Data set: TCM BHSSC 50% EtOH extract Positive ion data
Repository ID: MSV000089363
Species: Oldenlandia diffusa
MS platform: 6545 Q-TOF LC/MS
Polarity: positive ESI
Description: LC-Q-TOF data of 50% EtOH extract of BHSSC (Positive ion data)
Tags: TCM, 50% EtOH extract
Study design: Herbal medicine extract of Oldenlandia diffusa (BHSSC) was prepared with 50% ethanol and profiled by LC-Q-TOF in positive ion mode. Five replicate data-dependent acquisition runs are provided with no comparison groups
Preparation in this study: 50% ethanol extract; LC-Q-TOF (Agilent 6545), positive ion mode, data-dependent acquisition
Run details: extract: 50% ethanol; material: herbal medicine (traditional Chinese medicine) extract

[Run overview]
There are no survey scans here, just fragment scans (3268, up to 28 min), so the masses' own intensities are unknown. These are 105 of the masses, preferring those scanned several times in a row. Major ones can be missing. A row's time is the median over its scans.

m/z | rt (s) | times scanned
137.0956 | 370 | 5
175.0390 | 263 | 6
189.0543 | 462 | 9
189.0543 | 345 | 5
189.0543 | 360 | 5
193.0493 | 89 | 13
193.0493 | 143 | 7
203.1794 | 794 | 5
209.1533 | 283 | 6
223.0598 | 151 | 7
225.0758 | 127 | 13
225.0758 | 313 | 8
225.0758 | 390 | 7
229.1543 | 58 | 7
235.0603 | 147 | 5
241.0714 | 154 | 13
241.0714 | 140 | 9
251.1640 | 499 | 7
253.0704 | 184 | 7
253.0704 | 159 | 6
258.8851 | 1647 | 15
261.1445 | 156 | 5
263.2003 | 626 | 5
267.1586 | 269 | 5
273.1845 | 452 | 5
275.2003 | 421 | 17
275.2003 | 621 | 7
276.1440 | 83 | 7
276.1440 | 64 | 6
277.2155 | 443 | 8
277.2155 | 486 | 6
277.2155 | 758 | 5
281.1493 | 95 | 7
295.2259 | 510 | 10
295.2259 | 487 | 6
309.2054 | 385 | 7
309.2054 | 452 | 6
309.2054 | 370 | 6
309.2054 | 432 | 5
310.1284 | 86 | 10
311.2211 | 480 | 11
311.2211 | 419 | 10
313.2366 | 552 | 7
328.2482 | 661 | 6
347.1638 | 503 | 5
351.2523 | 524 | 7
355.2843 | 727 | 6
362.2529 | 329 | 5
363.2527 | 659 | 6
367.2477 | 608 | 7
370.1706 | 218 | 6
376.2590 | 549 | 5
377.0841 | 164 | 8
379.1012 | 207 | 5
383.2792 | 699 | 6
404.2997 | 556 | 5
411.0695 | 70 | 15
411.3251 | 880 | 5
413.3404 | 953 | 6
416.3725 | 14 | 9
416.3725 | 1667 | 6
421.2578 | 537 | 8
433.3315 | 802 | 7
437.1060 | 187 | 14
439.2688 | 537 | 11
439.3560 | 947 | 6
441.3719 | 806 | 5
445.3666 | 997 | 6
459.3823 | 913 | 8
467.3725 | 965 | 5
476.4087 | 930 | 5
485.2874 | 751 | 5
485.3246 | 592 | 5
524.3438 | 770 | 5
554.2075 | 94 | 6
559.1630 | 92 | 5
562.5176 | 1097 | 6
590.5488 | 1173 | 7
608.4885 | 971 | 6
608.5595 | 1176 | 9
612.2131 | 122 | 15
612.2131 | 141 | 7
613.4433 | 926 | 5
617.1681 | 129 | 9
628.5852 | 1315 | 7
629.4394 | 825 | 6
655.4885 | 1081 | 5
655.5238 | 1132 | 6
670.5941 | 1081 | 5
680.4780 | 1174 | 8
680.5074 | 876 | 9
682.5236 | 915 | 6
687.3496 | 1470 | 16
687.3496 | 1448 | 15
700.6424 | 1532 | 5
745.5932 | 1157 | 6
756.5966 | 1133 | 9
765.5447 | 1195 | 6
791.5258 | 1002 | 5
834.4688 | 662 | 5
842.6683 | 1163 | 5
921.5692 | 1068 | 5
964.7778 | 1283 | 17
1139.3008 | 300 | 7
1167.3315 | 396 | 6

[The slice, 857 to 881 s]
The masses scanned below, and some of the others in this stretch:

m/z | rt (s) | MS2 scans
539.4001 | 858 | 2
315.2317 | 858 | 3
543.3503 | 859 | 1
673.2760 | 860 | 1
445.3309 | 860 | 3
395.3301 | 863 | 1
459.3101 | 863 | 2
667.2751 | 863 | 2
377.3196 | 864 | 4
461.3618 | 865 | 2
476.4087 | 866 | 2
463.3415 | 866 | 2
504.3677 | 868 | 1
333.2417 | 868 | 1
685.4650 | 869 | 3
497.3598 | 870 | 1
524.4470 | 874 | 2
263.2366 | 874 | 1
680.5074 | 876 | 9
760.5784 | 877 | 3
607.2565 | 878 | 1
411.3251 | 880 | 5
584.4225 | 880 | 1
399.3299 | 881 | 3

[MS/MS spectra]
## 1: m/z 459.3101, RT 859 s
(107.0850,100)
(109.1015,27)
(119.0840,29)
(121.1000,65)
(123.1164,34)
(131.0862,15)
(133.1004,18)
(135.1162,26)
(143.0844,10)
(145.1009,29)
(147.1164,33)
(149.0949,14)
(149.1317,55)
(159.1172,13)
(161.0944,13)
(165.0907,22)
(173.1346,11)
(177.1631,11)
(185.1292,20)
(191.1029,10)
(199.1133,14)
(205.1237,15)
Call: Ion formula C28H43O5+; adduct and structure open.
Assigned peaks:
- m/z 107.0850 C8H11+
- m/z 109.1015 C8H13+
- m/z 119.0840 C9H11+
- m/z 123.1164 C9H15+
- m/z 135.1162 C10H15+
- m/z 143.0844 C11H11+
- m/z 145.1009 C11H13+
- m/z 147.1164 C11H15+
- m/z 149.0949 C10H13O+
- m/z 149.1317 C11H17+
- m/z 161.0944 C11H13O+
- m/z 165.0907 C10H13O2+
- m/z 177.1631 C13H21+

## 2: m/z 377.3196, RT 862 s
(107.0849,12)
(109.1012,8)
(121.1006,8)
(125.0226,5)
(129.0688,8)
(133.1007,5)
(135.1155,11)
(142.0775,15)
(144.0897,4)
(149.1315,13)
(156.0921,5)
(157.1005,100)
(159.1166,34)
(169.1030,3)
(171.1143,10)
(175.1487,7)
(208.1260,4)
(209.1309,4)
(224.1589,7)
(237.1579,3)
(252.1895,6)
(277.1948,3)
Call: Tentative composition C28H41+.
Assigned peaks:
- m/z 107.0849 C8H11+
- m/z 109.1012 C8H13+
- m/z 129.0688 C10H9+
- m/z 135.1155 C10H15+
- m/z 142.0775 C11H10+•
- m/z 149.1315 C11H17+
- m/z 157.1005 C12H13+
- m/z 159.1166 C12H15+
- m/z 209.1309 C16H17+

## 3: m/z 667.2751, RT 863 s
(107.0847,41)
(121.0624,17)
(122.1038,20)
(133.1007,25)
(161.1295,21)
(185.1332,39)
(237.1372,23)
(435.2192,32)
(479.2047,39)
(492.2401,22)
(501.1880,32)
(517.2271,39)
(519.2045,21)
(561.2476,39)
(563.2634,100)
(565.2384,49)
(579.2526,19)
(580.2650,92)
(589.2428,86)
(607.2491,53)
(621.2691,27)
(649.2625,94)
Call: Tentative composition C37H39N4O8+.
Assigned peaks:
- m/z 107.0847 C8H11+
- m/z 121.0624 C6H7N3+•
- m/z 237.1372 C16H17N2+
- m/z 492.2401 C35H30N3+
- m/z 517.2271 C25H33N4O8+
- m/z 519.2045 C36H27N2O2+
- m/z 563.2634 C34H35N4O4+
- m/z 565.2384 C30H35N3O8+•
- m/z 589.2428 C35H33N4O5+ (C2H6O3 lost)
- m/z 621.2691 C36H37N4O6+ (CH2O2 lost)
- m/z 649.2625 C37H37N4O7+ (H2O lost)

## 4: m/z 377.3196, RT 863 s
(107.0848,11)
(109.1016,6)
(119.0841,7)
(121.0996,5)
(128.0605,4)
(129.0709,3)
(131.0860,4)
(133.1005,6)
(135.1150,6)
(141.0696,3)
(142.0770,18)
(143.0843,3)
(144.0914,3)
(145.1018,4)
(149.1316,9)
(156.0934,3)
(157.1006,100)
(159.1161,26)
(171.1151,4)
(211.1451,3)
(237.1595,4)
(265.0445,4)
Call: Tentative composition C28H41+.
Assigned peaks:
- m/z 107.0848 C8H11+
- m/z 109.1016 C8H13+
- m/z 119.0841 C9H11+
- m/z 142.0770 C11H10+•
- m/z 149.1316 C11H17+
- m/z 157.1006 C12H13+
- m/z 159.1161 C12H15+

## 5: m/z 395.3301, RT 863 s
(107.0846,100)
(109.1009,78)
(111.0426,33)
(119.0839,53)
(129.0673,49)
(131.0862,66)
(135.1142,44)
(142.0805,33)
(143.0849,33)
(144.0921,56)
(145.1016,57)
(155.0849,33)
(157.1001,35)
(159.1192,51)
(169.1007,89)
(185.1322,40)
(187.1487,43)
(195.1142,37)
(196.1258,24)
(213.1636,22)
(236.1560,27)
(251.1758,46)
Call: Tentative composition C28H43O+.

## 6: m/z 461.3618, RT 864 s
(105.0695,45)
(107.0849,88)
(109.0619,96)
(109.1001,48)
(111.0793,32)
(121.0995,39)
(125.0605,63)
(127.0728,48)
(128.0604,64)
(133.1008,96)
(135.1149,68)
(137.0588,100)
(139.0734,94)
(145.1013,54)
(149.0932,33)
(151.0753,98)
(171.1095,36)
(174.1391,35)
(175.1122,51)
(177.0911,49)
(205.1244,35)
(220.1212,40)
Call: Ion formula C29H49O4+; adduct and structure open. Some main peaks are unassigned, so the spectrum may be mixed.

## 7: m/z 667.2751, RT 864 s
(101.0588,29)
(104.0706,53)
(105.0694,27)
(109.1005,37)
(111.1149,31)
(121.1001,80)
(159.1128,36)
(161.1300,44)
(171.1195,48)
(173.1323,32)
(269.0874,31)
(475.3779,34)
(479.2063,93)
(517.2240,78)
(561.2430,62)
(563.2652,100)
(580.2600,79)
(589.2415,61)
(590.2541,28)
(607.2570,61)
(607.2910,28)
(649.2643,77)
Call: Neutral losses: H2O to 649.2643. Fragments with one fitting formula: 109.1005 C8H13+, 105.0694 C8H9+, 104.0706 C4H10NO2+. Ranked ion formulas (unconfirmed): C32H44N4NaO8S+ 0.21.

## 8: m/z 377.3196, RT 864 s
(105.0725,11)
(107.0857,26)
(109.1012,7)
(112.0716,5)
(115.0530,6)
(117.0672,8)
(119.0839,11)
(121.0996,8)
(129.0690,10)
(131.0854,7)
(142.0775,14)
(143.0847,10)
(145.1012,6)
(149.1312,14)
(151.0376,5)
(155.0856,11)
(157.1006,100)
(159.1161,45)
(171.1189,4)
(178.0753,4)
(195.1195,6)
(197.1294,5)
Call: Tentative composition C28H41+.
Assigned peaks:
- m/z 107.0857 C8H11+
- m/z 109.1012 C8H13+
- m/z 115.0530 C9H7+
- m/z 129.0690 C10H9+
- m/z 131.0854 C10H11+
- m/z 142.0775 C11H10+•
- m/z 143.0847 C11H11+
- m/z 145.1012 C11H13+
- m/z 149.1312 C11H17+
- m/z 155.0856 C12H11+
- m/z 157.1006 C12H13+
- m/z 159.1161 C12H15+

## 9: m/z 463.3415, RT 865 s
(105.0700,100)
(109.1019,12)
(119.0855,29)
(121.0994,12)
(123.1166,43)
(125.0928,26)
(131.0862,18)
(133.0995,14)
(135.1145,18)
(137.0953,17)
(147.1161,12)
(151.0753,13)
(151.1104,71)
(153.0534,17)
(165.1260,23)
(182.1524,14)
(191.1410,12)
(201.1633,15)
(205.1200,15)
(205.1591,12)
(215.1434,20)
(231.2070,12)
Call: Tentative composition C28H47O5+.
Assigned peaks:
- m/z 105.0700 C8H9+
- m/z 119.0855 C9H11+
- m/z 123.1166 C9H15+
- m/z 137.0953 C9H13O+
- m/z 147.1161 C11H15+
- m/z 151.0753 C9H11O2+
- m/z 151.1104 C10H15O+
- m/z 153.0534 C8H9O3+
- m/z 165.1260 C11H17O+
- m/z 201.1633 C15H21+

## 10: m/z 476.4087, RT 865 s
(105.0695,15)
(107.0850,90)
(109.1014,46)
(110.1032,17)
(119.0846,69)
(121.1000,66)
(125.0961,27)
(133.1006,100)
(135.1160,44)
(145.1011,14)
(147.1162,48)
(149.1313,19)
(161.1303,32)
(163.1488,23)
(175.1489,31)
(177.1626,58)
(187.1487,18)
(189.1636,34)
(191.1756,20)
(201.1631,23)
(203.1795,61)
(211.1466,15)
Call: C30H54NO3+; most likely C30H50O3 as [M+NH4]+. No structure assigned.
Assigned peaks:
- m/z 105.0695 C8H9+
- m/z 107.0850 C8H11+
- m/z 109.1014 C8H13+
- m/z 119.0846 C9H11+
- m/z 125.0961 C8H13O+
- m/z 135.1160 C10H15+
- m/z 145.1011 C11H13+
- m/z 147.1162 C11H15+
- m/z 149.1313 C11H17+
- m/z 177.1626 C13H21+
- m/z 189.1636 C14H21+
- m/z 201.1631 C15H21+
- m/z 211.1466 C16H19+

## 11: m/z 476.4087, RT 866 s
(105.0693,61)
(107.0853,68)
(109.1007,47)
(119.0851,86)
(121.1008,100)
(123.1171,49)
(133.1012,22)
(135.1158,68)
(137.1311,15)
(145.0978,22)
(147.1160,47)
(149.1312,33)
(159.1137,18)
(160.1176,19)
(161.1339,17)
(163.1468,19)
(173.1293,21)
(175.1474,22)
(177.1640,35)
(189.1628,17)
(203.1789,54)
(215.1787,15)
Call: C30H54NO3+; most likely C30H50O3 as [M+NH4]+. No structure assigned.
Assigned peaks:
- m/z 105.0693 C8H9+
- m/z 107.0853 C8H11+
- m/z 109.1007 C8H13+
- m/z 119.0851 C9H11+
- m/z 123.1171 C9H15+
- m/z 135.1158 C10H15+
- m/z 137.1311 C10H17+
- m/z 147.1160 C11H15+
- m/z 149.1312 C11H17+
- m/z 163.1468 C12H19+
- m/z 175.1474 C13H19+
- m/z 189.1628 C14H21+
- m/z 203.1789 C15H23+
- m/z 215.1787 C16H23+

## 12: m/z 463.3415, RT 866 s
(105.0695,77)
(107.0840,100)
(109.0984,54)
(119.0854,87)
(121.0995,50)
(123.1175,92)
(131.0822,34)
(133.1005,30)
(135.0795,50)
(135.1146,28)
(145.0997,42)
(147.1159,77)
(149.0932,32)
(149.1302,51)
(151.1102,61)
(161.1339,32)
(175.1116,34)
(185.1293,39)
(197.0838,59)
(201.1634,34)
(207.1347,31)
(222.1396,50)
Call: Tentative composition C28H47O5+.

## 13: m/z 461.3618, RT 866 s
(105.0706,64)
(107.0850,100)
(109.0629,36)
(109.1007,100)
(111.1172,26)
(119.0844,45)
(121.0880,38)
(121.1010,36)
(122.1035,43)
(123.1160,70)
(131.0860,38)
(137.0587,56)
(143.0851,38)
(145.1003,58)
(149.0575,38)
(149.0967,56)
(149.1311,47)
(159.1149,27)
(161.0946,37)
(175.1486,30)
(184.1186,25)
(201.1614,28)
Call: Ion formula C29H49O4+; adduct and structure open.
Assigned peaks:
- m/z 107.0850 C8H11+
- m/z 109.1007 C8H13+
- m/z 111.1172 C8H15+
- m/z 119.0844 C9H11+
- m/z 123.1160 C9H15+
- m/z 137.0587 C8H9O2+
- m/z 143.0851 C11H11+
- m/z 145.1003 C11H13+
- m/z 149.1311 C11H17+
- m/z 161.0946 C11H13O+

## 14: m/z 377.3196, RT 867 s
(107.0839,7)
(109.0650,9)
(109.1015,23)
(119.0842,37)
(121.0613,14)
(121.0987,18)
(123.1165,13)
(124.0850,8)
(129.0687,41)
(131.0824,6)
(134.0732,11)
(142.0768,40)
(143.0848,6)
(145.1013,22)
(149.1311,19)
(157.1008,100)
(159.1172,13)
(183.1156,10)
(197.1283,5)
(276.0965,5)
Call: Tentative composition C28H41+. This scan alone may not settle the call.
Assigned peaks:
- m/z 109.1015 C8H13+
- m/z 119.0842 C9H11+
- m/z 123.1165 C9H15+
- m/z 129.0687 C10H9+
- m/z 142.0768 C11H10+•
- m/z 143.0848 C11H11+
- m/z 145.1013 C11H13+
- m/z 149.1311 C11H17+
- m/z 157.1008 C12H13+
- m/z 183.1156 C14H15+

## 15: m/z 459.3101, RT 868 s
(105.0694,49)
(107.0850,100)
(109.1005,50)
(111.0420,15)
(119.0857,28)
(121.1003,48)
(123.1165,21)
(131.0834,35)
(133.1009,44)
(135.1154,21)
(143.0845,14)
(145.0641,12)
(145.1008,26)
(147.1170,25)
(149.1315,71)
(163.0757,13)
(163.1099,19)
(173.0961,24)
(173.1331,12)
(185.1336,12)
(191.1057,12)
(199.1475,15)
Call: Ion formula C28H43O5+; adduct and structure open.
Assigned peaks:
- m/z 105.0694 C8H9+
- m/z 107.0850 C8H11+
- m/z 109.1005 C8H13+
- m/z 119.0857 C9H11+
- m/z 123.1165 C9H15+
- m/z 135.1154 C10H15+
- m/z 143.0845 C11H11+
- m/z 145.0641 C10H9O+
- m/z 145.1008 C11H13+
- m/z 147.1170 C11H15+
- m/z 149.1315 C11H17+
- m/z 173.0961 C12H13O+
- m/z 191.1057 C12H15O2+
- m/z 199.1475 C15H19+

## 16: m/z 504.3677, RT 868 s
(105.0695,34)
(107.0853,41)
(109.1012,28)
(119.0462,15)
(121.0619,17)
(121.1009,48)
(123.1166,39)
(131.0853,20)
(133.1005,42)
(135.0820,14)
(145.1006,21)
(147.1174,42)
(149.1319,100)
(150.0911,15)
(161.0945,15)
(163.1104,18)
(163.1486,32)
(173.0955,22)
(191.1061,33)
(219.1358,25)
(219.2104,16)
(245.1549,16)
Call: Tentative composition C30H50NO5+.
Assigned peaks:
- m/z 105.0695 C8H9+
- m/z 107.0853 C8H11+
- m/z 109.1012 C8H13+
- m/z 123.1166 C9H15+
- m/z 131.0853 C10H11+
- m/z 145.1006 C11H13+
- m/z 149.1319 C11H17+
- m/z 150.0911 C9H12NO+
- m/z 161.0945 C11H13O+
- m/z 163.1104 C11H15O+
- m/z 173.0955 C12H13O+
- m/z 191.1061 C12H15O2+
- m/z 219.2104 C16H27+

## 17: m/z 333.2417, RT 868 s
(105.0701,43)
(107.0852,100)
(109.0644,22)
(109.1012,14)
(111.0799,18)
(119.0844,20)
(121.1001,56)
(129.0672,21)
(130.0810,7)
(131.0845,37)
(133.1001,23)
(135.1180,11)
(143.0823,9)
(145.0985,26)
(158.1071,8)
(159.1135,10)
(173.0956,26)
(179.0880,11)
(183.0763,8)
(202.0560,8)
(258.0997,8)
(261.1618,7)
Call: Ion formula C21H33O3+; adduct and structure open.
Chance of each structure for C21H32O3 [M+H]+:
- oxymetholone, CC12CC(=CO)C(=O)CC1CCC1C2CCC2(C)C1CCC2(C)O 0.24
- Pseudoplexauric acid methyl ester (PAME), C=C(C(=O)OC)C1CCC(C)=CCCC(C)=CCCC2(C)OC2C1 0.15
- CC12CCC(O)CC1=CCC1C2CCC2(C)C1CCC21OCCO1 0.05
- none of these 0.56
Assigned peaks:
- m/z 105.0701 C8H9+
- m/z 107.0852 C8H11+
- m/z 109.0644 C7H9O+
- m/z 109.1012 C8H13+
- m/z 111.0799 C7H11O+
- m/z 119.0844 C9H11+
- m/z 131.0845 C10H11+
- m/z 173.0956 C12H13O+

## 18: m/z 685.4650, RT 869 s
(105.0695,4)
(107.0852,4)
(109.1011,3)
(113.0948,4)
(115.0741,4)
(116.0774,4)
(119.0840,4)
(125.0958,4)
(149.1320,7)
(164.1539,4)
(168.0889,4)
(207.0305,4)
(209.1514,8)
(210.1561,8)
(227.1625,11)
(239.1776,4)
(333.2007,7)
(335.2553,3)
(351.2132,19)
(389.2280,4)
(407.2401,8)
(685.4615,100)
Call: Fragments with one fitting formula: 149.1320 C11H17+, 125.0958 C8H13O+, 109.1011 C8H13+, 107.0852 C8H11+, 105.0695 C8H9+.

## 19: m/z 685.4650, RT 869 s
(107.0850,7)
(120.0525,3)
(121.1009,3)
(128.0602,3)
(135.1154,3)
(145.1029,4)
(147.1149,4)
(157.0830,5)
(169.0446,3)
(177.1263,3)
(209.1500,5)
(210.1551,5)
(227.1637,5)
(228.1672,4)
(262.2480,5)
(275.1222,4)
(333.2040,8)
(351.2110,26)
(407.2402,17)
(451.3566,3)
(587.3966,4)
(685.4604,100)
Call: Fragments with one fitting formula: 107.0850 C8H11+.

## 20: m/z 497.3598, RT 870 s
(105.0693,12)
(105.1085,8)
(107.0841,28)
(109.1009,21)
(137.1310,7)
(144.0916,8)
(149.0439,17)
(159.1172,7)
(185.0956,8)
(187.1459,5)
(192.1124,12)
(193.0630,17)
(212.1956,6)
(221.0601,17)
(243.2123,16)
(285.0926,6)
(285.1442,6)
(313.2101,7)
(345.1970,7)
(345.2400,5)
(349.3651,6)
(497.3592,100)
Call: Fragments with one fitting formula: 149.0439 C5H9O5+, 109.1009 C8H13+, 105.0693 C8H9+.

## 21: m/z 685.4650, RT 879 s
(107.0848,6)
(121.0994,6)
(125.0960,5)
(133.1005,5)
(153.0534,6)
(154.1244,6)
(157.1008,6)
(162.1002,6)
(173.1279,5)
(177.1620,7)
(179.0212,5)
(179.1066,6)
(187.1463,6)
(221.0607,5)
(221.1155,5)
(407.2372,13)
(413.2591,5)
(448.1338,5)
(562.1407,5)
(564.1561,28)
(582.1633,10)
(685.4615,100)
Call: Fragments with one fitting formula: 173.1279 C8H17N2O2+, 157.1008 C12H13+, 125.0960 C8H13O+, 107.0848 C8H11+.

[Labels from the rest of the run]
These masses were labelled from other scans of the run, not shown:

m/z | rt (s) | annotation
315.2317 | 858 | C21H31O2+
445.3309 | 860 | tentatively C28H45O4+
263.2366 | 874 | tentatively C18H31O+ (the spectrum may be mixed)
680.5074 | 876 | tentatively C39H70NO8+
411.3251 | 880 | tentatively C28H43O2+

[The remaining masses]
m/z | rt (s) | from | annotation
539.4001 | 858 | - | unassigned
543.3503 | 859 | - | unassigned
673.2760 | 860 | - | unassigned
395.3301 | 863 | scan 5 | tentatively C28H43O+
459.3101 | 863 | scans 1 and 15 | C28H43O5+
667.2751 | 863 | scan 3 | tentatively C37H39N4O8+
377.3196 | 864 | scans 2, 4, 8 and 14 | tentatively C28H41+
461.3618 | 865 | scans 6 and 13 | probably C29H49O4+ (the spectrum may be mixed)
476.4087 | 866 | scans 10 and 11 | probably C30H50O3 [M+NH4]+
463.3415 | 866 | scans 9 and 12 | tentatively C28H47O5+
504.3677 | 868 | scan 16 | tentatively C30H50NO5+
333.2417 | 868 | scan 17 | C21H33O3+
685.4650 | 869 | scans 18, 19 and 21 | unassigned
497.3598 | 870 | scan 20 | unassigned
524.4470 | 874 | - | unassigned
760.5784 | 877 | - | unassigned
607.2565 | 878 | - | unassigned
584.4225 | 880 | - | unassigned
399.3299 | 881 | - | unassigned